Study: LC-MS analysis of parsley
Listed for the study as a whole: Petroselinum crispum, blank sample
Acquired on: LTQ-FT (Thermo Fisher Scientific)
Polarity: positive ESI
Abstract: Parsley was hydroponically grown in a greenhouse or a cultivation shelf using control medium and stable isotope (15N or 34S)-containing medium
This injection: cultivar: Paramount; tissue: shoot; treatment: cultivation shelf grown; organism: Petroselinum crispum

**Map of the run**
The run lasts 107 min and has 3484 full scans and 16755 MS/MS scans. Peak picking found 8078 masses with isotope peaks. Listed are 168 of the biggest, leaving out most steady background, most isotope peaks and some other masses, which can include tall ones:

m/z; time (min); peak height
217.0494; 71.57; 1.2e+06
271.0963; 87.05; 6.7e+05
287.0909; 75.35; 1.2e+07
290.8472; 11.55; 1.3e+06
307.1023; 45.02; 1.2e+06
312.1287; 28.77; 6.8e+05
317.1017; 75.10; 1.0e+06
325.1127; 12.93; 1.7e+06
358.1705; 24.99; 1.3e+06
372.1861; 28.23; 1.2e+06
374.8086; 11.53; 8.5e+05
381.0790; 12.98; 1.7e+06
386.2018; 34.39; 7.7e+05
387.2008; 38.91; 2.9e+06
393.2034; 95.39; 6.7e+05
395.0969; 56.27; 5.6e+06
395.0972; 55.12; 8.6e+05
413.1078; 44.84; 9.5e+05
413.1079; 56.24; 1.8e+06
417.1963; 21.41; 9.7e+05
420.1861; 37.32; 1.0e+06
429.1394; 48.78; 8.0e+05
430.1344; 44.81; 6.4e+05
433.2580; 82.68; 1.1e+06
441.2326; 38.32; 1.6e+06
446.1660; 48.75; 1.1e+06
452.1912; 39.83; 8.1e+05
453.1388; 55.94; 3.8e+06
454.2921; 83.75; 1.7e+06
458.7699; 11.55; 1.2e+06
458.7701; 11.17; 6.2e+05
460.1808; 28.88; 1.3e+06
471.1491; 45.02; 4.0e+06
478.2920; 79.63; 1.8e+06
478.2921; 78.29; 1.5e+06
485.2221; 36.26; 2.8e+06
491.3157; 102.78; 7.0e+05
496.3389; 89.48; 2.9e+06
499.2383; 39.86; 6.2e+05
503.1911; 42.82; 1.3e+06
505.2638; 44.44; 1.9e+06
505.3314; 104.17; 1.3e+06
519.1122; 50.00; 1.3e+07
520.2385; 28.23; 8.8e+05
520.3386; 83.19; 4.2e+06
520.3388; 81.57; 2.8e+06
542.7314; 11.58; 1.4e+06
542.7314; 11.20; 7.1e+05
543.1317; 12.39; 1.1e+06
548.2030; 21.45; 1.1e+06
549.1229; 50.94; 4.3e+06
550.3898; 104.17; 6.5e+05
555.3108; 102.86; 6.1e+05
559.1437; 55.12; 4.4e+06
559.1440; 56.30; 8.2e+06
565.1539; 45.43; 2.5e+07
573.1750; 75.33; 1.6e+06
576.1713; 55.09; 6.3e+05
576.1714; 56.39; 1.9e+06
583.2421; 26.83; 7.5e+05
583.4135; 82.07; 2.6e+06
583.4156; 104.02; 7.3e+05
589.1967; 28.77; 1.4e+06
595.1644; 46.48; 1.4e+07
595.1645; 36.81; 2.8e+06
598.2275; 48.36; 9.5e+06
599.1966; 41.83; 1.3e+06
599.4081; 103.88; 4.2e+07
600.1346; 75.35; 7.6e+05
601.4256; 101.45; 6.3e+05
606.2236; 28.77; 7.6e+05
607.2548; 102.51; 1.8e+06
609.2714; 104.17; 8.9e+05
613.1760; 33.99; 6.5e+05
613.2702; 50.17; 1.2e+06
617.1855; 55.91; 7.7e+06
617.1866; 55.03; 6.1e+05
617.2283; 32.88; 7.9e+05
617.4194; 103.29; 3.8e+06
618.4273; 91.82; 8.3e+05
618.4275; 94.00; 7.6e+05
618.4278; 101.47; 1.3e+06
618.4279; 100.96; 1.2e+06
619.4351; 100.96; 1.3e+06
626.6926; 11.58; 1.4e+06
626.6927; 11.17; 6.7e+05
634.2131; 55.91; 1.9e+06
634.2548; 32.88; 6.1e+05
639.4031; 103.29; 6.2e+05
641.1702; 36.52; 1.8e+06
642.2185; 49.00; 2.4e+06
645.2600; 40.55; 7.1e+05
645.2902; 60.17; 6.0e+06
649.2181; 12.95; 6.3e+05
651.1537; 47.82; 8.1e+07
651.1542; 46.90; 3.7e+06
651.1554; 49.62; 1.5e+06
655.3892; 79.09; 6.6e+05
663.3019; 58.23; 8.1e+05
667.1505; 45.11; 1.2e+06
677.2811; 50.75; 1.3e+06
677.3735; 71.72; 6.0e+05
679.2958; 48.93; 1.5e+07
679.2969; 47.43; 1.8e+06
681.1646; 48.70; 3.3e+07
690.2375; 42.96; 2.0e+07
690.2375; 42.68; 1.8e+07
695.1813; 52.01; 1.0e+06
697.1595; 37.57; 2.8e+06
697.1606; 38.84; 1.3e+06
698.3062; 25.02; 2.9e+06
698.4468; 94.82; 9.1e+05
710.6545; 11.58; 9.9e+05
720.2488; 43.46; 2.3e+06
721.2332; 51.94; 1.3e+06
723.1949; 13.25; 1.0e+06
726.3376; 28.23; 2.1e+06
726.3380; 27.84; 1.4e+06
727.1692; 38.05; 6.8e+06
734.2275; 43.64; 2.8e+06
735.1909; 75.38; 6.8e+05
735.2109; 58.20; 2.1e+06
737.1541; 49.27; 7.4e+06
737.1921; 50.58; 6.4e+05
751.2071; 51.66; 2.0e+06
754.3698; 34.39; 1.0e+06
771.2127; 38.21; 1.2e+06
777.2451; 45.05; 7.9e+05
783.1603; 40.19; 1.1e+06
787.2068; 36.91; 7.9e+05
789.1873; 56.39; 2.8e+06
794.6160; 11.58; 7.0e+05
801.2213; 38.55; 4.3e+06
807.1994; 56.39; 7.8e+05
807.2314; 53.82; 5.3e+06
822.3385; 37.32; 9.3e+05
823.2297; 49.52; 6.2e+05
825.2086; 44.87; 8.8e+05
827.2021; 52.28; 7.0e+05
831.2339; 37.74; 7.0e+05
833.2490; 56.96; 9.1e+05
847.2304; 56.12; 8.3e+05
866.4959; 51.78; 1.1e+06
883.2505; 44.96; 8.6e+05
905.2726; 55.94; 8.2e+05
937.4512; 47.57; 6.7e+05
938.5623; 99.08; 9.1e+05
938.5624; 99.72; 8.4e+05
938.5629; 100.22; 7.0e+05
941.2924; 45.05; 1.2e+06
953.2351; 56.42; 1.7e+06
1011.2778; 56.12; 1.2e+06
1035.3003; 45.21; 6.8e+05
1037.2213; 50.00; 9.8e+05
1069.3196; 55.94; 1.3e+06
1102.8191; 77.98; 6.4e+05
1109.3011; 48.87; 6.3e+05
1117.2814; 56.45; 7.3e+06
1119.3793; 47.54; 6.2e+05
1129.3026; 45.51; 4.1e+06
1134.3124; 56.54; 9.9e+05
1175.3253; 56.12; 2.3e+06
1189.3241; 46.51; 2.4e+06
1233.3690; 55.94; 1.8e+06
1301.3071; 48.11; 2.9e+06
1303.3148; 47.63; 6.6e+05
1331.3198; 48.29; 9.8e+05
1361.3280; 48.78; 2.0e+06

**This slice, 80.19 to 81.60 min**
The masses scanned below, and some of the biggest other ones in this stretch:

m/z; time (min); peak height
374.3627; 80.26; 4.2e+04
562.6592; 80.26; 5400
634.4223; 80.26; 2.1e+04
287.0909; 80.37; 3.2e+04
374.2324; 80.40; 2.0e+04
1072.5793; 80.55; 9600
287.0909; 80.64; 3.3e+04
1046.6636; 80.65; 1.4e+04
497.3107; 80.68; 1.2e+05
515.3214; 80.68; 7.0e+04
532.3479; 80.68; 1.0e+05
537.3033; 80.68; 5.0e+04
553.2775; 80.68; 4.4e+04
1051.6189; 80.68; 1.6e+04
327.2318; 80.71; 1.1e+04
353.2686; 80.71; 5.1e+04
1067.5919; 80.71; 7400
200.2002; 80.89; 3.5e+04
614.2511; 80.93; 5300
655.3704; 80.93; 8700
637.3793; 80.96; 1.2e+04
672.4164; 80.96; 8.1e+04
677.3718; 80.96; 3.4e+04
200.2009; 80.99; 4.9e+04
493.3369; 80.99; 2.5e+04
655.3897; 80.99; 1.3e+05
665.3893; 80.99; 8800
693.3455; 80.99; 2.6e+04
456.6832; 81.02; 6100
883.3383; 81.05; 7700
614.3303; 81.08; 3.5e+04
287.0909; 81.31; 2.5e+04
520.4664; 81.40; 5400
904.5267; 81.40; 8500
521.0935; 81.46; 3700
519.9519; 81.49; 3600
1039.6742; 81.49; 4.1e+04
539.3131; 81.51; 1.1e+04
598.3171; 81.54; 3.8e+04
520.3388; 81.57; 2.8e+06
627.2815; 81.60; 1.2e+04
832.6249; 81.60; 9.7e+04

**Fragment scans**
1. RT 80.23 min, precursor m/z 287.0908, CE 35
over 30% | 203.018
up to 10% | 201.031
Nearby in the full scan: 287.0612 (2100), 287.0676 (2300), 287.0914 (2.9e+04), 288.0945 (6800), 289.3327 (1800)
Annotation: Tentative composition C16H15O5+. May be an in-source fragment. Some main peaks are unassigned, so the spectrum may be mixed.

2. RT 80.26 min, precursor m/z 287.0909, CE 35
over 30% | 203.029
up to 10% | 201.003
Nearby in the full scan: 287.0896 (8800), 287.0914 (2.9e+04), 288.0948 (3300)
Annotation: Tentative composition C16H15O5+. May be an in-source fragment. Some main peaks are unassigned, so the spectrum may be mixed.

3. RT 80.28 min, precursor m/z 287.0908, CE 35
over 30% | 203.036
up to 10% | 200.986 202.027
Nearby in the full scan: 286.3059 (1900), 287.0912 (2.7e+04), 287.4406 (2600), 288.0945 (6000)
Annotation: Tentative composition C16H15O5+. May be an in-source fragment.

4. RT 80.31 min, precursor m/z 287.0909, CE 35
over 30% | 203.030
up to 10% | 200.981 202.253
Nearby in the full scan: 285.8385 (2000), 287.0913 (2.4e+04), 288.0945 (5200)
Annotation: Tentative composition C16H15O5+. This scan alone may not settle the call. Some main peaks are unassigned, so the spectrum may be mixed.

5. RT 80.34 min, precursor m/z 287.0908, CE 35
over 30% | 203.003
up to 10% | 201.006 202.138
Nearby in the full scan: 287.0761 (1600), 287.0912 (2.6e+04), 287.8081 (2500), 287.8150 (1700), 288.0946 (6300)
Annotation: Tentative composition C16H15O5+. This scan alone may not settle the call. Some main peaks are unassigned, so the spectrum may be mixed.

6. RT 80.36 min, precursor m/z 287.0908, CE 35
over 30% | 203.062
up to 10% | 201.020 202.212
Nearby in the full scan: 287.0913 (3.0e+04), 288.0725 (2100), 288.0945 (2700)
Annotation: Tentative composition C16H15O5+. This scan alone may not settle the call. Some main peaks are unassigned, so the spectrum may be mixed.

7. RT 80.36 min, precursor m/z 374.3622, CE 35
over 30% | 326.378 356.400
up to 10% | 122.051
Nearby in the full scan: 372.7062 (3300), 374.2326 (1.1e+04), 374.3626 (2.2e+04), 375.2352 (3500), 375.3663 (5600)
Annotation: Tentative composition C22H48NO3+.

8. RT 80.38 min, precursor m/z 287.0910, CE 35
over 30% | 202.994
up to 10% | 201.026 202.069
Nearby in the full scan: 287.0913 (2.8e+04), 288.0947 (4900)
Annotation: Tentative composition C16H15O5+. This scan alone may not settle the call. Some main peaks are unassigned, so the spectrum may be mixed.

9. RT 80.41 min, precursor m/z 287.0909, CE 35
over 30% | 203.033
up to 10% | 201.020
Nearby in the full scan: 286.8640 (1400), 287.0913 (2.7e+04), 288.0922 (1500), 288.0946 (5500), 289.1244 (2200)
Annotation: Tentative composition C16H15O5+. Estimated probability 0.68. Likely class: Coumarins and derivatives.
Chance of each structure for C16H14O5 [M+H]+:
Oxypeucedanin, CC1(C)OC1COc1c2ccoc2cc2oc(=O)ccc12: 26%
Pabulenol, C=C(C)C(O)COc1c2ccoc2cc2oc(=O)ccc12: 4%
Heraclenin, CC1(C)OC1COc1c2occc2cc2ccc(=O)oc12: 4%
not listed: 66%
Peak assignments:
203.033 C11H7O4+ (C5H8O lost)

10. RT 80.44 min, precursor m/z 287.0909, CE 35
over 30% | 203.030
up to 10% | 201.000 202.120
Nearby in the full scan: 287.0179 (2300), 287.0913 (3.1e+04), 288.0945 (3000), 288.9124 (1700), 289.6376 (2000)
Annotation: Tentative composition C16H15O5+. This scan alone may not settle the call. Some main peaks are unassigned, so the spectrum may be mixed.

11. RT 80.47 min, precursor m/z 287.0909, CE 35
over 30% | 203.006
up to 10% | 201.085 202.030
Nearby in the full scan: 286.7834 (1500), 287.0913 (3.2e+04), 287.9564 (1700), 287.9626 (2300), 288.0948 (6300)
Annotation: Tentative composition C16H15O5+. This scan alone may not settle the call. Some main peaks are unassigned, so the spectrum may be mixed.

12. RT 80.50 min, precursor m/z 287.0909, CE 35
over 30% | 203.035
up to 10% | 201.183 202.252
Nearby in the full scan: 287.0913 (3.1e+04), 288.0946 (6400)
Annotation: Tentative composition C16H15O5+. Estimated probability 0.89. Likely class: Coumarins and derivatives.
Chance of each structure for C16H14O5 [M+H]+:
Oxypeucedanin, CC1(C)OC1COc1c2ccoc2cc2oc(=O)ccc12: 26%
Pabulenol, C=C(C)C(O)COc1c2ccoc2cc2oc(=O)ccc12: 5%
not listed: 69%
Peak assignments:
203.035 C11H7O4+ (C5H8O lost)

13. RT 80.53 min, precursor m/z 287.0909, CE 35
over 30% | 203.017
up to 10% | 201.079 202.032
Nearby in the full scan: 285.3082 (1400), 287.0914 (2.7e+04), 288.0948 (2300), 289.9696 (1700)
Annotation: Tentative composition C16H15O5+. This scan alone may not settle the call. Some main peaks are unassigned, so the spectrum may be mixed.

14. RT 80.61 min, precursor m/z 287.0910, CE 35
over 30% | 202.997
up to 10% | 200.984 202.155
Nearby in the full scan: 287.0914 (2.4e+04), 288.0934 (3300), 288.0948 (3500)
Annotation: Tentative composition C16H15O5+. This scan alone may not settle the call.

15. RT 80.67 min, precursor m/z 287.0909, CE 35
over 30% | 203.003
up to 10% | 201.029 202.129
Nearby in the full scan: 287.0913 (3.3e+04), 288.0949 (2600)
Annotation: Tentative composition C16H15O5+. This scan alone may not settle the call. Some main peaks are unassigned, so the spectrum may be mixed.

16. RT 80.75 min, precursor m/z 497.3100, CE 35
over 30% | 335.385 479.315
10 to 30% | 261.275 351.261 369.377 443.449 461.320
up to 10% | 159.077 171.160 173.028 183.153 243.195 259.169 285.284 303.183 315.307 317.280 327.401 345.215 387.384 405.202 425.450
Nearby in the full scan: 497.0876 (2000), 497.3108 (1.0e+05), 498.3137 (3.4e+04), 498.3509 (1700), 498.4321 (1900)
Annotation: No formula scored well. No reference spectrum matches.

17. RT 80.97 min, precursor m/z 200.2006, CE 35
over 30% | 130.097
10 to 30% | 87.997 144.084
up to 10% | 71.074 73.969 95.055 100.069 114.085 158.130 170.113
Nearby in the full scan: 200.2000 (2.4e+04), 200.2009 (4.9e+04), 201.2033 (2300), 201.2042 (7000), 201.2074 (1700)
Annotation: Tentative composition C12H26NO+. Some main peaks are unassigned, so the spectrum may be mixed.

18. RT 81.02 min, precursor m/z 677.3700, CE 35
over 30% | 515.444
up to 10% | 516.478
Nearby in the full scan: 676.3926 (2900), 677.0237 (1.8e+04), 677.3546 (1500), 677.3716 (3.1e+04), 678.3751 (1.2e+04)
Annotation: Candidate ion formulas, none certain: C35H60NaO7P2+, score 0.45. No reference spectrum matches.

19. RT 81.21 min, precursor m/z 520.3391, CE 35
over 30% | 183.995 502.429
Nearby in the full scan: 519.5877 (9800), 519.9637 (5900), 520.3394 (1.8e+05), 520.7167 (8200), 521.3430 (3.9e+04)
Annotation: Tentative composition C26H51NO7P+. This scan alone may not settle the call.

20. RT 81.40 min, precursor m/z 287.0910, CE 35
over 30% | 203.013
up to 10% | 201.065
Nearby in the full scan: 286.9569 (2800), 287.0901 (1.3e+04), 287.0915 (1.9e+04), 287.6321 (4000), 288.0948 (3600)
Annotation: Tentative composition C16H15O5+. Estimated probability 0.58. The spectrum may be mixed.

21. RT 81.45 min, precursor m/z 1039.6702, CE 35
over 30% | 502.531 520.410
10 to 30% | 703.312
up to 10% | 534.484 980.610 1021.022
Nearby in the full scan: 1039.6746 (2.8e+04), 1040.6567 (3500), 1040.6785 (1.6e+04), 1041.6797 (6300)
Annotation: Tentative composition C52H101N2O14P2+. Another ion of the same compound would help confirm this. Some main peaks are unassigned, so the spectrum may be mixed.

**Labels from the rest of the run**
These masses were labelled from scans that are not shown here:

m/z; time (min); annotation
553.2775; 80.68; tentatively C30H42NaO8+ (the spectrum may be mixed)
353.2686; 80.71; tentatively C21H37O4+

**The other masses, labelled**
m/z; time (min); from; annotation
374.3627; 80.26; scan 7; tentatively C22H48NO3+
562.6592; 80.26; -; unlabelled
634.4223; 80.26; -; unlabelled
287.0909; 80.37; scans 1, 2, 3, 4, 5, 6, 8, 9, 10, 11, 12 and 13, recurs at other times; tentatively C16H15O5+ (the spectrum may be mixed) (perhaps background, or a peak's tail)
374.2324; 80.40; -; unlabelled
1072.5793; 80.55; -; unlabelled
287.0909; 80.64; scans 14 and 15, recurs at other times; tentatively C16H15O5+ (perhaps background, or a peak's tail)
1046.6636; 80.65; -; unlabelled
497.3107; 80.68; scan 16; unlabelled
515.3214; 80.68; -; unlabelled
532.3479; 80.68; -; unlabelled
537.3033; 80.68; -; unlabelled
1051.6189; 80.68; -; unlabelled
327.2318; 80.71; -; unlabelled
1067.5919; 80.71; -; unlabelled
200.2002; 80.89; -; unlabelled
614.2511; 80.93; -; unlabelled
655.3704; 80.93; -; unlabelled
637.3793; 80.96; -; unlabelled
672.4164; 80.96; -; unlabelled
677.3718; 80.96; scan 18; unlabelled
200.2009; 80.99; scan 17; tentatively C12H26NO+ (the spectrum may be mixed)
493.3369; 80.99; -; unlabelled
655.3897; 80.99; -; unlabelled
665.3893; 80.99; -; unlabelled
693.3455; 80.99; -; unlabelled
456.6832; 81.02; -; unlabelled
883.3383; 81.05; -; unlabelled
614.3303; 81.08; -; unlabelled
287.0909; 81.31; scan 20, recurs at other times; tentatively C16H15O5+ (the spectrum may be mixed) (perhaps background, or a peak's tail)
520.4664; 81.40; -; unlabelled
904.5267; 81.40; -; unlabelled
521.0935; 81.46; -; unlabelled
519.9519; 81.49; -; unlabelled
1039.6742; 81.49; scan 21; tentatively C52H101N2O14P2+ (the spectrum may be mixed)
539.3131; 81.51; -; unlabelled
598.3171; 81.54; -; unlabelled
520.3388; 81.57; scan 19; tentatively C26H51NO7P+
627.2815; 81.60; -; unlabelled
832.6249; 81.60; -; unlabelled